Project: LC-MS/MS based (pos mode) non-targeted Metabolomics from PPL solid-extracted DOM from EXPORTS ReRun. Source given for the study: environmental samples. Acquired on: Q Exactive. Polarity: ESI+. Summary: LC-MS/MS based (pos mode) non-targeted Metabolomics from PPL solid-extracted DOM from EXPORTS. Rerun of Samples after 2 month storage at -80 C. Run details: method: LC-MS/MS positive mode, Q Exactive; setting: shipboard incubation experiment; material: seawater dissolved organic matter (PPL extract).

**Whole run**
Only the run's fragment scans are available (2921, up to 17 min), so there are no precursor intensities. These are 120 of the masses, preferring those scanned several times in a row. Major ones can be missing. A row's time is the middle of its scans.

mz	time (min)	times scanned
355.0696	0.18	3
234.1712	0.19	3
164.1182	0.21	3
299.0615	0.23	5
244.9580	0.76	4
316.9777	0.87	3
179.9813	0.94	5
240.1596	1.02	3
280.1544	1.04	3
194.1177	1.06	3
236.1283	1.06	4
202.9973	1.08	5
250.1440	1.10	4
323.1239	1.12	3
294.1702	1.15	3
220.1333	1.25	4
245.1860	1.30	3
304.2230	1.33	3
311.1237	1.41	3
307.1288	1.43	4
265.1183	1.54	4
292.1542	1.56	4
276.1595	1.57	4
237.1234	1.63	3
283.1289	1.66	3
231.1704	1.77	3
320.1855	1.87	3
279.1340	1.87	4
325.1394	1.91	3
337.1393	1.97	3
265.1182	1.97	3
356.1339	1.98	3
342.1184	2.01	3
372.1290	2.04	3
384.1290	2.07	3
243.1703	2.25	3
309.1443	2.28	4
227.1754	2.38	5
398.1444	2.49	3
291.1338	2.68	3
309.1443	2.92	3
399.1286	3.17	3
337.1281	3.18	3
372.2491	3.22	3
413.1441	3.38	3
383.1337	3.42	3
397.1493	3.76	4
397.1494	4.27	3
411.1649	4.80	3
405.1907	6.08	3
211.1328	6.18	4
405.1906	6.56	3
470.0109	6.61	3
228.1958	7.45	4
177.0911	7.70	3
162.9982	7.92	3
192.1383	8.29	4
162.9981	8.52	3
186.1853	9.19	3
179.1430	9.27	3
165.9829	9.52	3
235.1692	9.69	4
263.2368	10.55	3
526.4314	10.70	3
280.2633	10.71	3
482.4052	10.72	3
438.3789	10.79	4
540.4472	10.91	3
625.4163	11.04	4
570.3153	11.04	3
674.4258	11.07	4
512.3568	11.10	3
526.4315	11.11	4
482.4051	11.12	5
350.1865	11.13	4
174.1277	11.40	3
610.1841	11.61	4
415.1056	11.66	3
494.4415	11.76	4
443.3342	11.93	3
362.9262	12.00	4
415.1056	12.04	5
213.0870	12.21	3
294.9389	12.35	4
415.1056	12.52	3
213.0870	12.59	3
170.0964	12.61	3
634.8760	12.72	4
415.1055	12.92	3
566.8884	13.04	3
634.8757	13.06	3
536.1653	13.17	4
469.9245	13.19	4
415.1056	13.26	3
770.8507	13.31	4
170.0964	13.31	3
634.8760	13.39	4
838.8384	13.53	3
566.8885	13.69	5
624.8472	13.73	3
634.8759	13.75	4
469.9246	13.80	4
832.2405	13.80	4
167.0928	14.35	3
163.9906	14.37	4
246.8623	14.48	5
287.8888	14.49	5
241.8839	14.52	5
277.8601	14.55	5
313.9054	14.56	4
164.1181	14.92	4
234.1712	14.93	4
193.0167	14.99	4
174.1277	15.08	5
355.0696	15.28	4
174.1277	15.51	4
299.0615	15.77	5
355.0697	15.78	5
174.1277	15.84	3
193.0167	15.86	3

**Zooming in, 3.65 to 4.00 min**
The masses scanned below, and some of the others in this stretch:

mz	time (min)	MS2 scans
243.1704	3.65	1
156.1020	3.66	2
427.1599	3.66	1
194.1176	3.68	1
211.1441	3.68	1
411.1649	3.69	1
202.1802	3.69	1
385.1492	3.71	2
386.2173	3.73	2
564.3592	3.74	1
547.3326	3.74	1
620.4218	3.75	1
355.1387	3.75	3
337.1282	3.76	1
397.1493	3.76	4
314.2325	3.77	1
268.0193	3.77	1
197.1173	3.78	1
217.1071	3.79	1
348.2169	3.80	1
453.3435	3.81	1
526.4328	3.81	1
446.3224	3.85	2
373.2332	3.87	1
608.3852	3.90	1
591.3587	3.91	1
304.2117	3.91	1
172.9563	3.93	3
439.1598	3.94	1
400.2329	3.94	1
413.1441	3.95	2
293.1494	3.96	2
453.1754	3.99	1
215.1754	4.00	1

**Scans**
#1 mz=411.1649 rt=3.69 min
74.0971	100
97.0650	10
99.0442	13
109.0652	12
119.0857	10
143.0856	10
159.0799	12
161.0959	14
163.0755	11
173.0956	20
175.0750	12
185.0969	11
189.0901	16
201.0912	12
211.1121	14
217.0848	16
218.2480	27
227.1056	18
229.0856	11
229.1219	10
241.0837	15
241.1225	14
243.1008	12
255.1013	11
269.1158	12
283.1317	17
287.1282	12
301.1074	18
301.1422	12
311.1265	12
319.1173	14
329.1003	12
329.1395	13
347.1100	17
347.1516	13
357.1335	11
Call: Composition C20H27O9+; not identified further. A better scan would help confirm this.

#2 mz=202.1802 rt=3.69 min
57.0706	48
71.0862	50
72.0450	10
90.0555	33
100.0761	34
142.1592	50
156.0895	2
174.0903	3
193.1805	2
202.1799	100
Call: C11H24NO2+; most likely C11H23NO2 as [M+H]+. No structure assigned. Likely class: Carboxylic acids and derivatives.
Peak assignments:
202.1799: C11H24NO2+ (precursor)
142.1592: C9H20N+ loss of C2H4O2
100.0761: C5H10NO+
90.0555: C3H8NO2+
72.0450: C3H6NO+
71.0862: C5H11+
57.0706: C4H9+

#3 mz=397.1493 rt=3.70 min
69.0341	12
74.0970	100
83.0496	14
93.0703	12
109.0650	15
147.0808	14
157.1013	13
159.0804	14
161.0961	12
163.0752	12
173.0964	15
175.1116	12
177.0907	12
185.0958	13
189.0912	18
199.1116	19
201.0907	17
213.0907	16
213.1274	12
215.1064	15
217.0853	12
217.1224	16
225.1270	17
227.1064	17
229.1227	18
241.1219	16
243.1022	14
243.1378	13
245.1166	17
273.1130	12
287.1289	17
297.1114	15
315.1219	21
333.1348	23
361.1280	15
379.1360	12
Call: C19H25O9+; most likely C19H24O9 as [M+H]+. No structure assigned.
Peak assignments:
333.1348: C18H21O6+ loss of CH2O2 + H2O
287.1289: C17H19O4+
273.1130: C16H17O4+
243.1378: C16H19O2+
243.1022: C15H15O3+
229.1227: C15H17O2+
227.1064: C15H15O2+
225.1270: C16H17O+
217.1224: C14H17O2+
215.1064: C14H15O2+
213.1274: C15H17O+
213.0907: C14H13O2+
201.0907: C13H13O2+
199.1116: C14H15O+
189.0912: C12H13O2+
185.0958: C13H13O+
177.0907: C11H13O2+
175.1116: C12H15O+
173.0964: C12H13O+
163.0752: C10H11O2+
161.0961: C11H13O+
159.0804: C11H11O+
157.1013: C12H13+
147.0808: C10H11O+
109.0650: C7H9O+
93.0703: C7H9+
83.0496: C5H7O+
69.0341: C4H5O+

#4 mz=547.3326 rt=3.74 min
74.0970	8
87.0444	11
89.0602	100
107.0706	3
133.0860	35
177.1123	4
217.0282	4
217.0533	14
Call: [M+H]+ of C24H50O13, probably dodecaethylene glycol, OCCOCCOCCOCCOCCOCCOCCOCCOCCOCCOCCOCCO. Likely class: Organooxygen compounds.
Peak assignments:
177.1123: C8H17O4+
133.0860: C6H13O3+
89.0602: C4H9O2+
87.0444: C4H7O2+
Chance of each structure for C24H50O13 [M+H]+:
dodecaethylene glycol, OCCOCCOCCOCCOCCOCCOCCOCCOCCOCCOCCOCCO: 82%
none of these: 18%

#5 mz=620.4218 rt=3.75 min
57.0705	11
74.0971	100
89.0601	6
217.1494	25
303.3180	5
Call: Small ions: 89.0601 C4H9O2+, 74.0971 C4H12N+. No confident formula. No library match.

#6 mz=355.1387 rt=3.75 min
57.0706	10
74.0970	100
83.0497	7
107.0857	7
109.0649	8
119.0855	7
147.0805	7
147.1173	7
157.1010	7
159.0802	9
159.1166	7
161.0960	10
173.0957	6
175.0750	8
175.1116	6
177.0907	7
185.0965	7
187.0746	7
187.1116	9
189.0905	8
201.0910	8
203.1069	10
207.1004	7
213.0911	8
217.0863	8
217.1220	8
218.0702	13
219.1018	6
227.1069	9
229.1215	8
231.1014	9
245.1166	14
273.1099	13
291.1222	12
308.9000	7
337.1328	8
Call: C17H23O8+; most likely C17H22O8 as [M+H]+. No structure assigned. Much of the strong signal is not assigned to this ion.

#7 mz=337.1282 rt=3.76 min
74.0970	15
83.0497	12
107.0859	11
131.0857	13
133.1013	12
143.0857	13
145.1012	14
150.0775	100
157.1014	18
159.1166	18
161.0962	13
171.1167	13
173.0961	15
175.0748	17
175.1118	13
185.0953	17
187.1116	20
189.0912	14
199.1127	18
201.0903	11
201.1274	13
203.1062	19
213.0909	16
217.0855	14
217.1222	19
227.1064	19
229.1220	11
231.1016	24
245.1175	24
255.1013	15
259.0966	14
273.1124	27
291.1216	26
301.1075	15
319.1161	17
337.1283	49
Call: Likely calcium adduct ion: CaC14H26O5Na+.

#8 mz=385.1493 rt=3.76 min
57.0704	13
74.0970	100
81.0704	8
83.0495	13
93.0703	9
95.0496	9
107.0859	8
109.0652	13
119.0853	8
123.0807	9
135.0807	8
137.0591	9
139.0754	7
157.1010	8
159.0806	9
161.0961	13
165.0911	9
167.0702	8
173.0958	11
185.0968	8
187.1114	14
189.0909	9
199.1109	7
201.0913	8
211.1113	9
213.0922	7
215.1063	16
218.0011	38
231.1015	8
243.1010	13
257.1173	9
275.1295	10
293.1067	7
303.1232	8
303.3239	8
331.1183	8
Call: C18H25O9+; most likely C18H24O9 as [M+H]+. No structure assigned. Much of the strong signal is not assigned to this ion.

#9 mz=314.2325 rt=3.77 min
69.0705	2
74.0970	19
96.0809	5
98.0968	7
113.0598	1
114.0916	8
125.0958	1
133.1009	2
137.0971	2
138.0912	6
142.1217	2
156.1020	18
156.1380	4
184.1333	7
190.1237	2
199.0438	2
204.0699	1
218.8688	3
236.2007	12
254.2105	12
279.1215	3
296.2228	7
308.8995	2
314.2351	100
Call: Composition C17H32NO4+; not identified further.
Peak assignments:
314.2351: C17H32NO4+ (precursor)
296.2228: C17H30NO3+ loss of H2O
236.2007: C15H26NO+ loss of C2H6O3
184.1333: C10H18NO2+
156.1380: C9H18NO+
156.1020: C8H14NO2+
138.0912: C8H12NO+
137.0971: C9H13O+
133.1009: C10H13+
125.0958: C8H13O+
114.0916: C6H12NO+
113.0598: C6H9O2+
98.0968: C6H12N+
96.0809: C6H10N+
74.0970: C4H12N+
69.0705: C5H9+

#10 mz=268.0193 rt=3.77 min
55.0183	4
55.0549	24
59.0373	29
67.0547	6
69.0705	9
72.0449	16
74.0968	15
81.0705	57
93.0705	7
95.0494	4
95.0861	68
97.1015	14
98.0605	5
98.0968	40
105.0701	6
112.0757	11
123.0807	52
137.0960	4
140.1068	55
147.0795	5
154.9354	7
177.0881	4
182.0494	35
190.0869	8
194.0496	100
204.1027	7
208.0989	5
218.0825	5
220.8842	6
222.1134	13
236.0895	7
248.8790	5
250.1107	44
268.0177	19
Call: Ranked ion formulas (unconfirmed): C12H11ClNO2S+ 0.91. If right, neutral C12H10ClNO2S, [M+H]+. Assuming C12H11ClNO2S+: assigned ions: 105.0701 C8H9+, 98.0605 C5H8NO+, 95.0494 C6H7O+, 93.0705 C7H9+, 81.0705 C6H9+, 72.0449 C3H6NO+, 67.0547 C5H7+, 55.0549 C4H7+, 55.0183 C3H3O+. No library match.

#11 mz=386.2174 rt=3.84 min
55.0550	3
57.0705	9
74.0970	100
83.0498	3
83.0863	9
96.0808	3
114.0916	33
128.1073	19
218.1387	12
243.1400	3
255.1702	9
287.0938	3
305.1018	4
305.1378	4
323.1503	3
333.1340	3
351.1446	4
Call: Tentative composition C19H32NO7+. This ion alone may not settle the call.
Peak assignments:
218.1387: C10H20NO4+
128.1073: C7H14NO+
114.0916: C6H12NO+
83.0863: C6H11+
74.0970: C4H12N+
57.0705: C4H9+

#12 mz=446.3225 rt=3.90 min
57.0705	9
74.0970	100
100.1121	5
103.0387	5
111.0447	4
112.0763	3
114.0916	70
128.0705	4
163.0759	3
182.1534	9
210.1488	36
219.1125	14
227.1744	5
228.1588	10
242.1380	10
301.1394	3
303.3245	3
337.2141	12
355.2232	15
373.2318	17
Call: [M+NH4]+ of C22H40N2O6; a weak lead is O=C(O)CCCCCC(=O)NCCCCCCCCNC(=O)CCCCCC(=O)O or something close to it. Likely class: Fatty Acyls.
Peak assignments:
219.1125: C12H15N2O2+
210.1488: C12H20NO2+
182.1534: C11H20NO+
114.0916: C6H12NO+
103.0387: C4H7O3+
100.1121: C6H14N+
74.0970: C4H12N+
57.0705: C4H9+

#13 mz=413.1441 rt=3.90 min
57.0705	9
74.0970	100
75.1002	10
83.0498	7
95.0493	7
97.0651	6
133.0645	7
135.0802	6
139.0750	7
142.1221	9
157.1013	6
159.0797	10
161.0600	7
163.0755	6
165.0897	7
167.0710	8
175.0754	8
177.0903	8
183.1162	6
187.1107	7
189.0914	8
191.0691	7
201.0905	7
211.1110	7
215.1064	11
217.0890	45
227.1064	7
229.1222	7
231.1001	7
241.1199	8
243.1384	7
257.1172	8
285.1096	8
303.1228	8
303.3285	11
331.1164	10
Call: Composition C19H25O10+; not identified further. A better scan would help confirm this. Much of the strong signal is not assigned to this ion.

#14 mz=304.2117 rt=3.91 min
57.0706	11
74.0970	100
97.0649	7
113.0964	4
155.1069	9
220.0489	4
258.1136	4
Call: Ranked ion formulas (unconfirmed): C15H30NO5+ 0.62. Assuming C15H30NO5+: fragment formulas: 155.1069 C9H15O2+, 113.0964 C7H13O+, 97.0649 C6H9O+, 74.0970 C4H12N+, 57.0706 C4H9+. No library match.

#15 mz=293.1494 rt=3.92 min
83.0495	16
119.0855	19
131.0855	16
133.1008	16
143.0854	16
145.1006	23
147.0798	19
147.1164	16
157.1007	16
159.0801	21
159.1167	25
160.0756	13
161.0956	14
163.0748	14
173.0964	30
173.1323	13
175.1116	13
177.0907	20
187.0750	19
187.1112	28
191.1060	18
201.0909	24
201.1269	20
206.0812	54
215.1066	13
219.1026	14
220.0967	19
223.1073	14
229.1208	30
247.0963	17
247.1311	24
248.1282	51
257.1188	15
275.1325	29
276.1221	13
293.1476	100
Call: Mass differences fit CH3NO to 248.1282. Ranked ion formulas (unconfirmed): C15H21N2O4+ 0.80. If right, neutral C15H20N2O4, [M+H]+. Assuming C15H21N2O4+: peaks explained: 248.1282 C14H18NO3+, 247.0963 C14H15O4+, 223.1073 C11H15N2O3+, 220.0967 C12H14NO3+, 219.1026 C13H15O3+, 215.1066 C14H15O2+, 206.0812 C11H12NO3+, 201.1269 C14H17O+, 201.0909 C13H13O2+, 187.0750 C12H11O2+, 177.0907 C11H13O2+, 175.1116 C12H15O+, 173.1323 C13H17+, 173.0964 C12H13O+, 163.0748 C10H11O2+, 161.0956 C11H13O+, 160.0756 C10H10NO+, 159.1167 C12H15+, 159.0801 C11H11O+, 157.1007 C12H13+, 147.1164 C11H15+, 147.0798 C10H11O+, 145.1006 C11H13+, 143.0854 C11H11+, 133.1008 C10H13+, 131.0855 C10H11+, 119.0855 C9H11+, 83.0495 C5H7O+. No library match.

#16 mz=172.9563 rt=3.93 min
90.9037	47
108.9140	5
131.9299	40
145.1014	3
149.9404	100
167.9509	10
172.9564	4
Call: Reads as inorganic or metal-containing ion.

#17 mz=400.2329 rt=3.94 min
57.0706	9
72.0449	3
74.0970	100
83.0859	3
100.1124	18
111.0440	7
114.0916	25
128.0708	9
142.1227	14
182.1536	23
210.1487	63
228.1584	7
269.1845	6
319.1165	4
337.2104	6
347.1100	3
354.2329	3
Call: Small ions: 142.1227 C8H16NO+, 128.0708 C6H10NO2+, 114.0916 C6H12NO+, 111.0440 C6H7O2+, 100.1124 C6H14N+, 74.0970 C4H12N+. No confident formula. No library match.

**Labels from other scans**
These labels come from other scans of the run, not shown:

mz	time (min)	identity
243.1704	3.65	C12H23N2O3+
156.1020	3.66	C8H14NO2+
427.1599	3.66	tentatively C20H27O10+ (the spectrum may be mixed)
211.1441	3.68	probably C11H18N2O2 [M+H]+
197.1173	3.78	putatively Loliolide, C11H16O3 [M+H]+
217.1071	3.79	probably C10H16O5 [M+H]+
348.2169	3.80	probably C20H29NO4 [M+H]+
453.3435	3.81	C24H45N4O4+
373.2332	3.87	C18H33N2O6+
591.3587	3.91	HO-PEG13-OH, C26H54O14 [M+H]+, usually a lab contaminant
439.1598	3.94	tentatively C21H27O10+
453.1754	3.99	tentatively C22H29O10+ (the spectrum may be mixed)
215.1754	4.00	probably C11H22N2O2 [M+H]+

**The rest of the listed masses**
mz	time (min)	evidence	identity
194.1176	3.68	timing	probably [M+H-NH3]+ of the molecule that gives 211.1441 (C11H18N2O2)
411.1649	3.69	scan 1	probably C20H27O9+
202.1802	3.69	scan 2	probably C11H23NO2 [M+H]+
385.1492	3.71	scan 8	probably C18H24O9 [M+H]+ (the spectrum may be mixed)
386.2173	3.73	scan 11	tentatively C19H32NO7+
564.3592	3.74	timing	probably [M+NH4]+ of the molecule that gives 547.3326 (likely dodecaethylene glycol), usually a lab contaminant
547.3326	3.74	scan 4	likely dodecaethylene glycol, C24H50O13 [M+H]+, usually a lab contaminant
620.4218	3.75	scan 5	unknown
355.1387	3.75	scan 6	probably C17H22O8 [M+H]+ (the spectrum may be mixed)
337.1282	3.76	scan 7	probably a calcium adduct ion
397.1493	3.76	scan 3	probably C19H24O9 [M+H]+
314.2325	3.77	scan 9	C17H32NO4+
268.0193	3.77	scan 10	unknown
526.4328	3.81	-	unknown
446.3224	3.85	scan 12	tentatively O=C(O)CCCCCC(=O)NCCCCCCCCNC(=O)CCCCCC(=O)O or an isomer, C22H40N2O6 [M+NH4]+
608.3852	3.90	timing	probably [M+NH4]+ of the molecule that gives 591.3587 (HO-PEG13-OH), usually a lab contaminant
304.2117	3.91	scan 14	unknown
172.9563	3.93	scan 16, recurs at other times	probably an inorganic or metal-containing ion (perhaps background, or a peak's tail)
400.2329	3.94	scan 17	unknown
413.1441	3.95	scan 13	probably C19H25O10+ (the spectrum may be mixed)
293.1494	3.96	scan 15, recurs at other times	unknown (perhaps background, or a peak's tail)

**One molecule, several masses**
- At 3.68 min, 2 masses probably come from one molecule, C11H18N2O2: 211.1441 [M+H]+ and 194.1176 [M+H-NH3]+.
- At 3.74 min, 2 masses probably come from one molecule, likely dodecaethylene glycol (C24H50O13), usually a lab contaminant: 547.3326 [M+H]+ and 564.3592 [M+NH4]+.
- At 3.91 min, 2 masses probably come from one molecule, HO-PEG13-OH (C26H54O14), usually a lab contaminant: 591.3587 [M+H]+ and 608.3852 [M+NH4]+.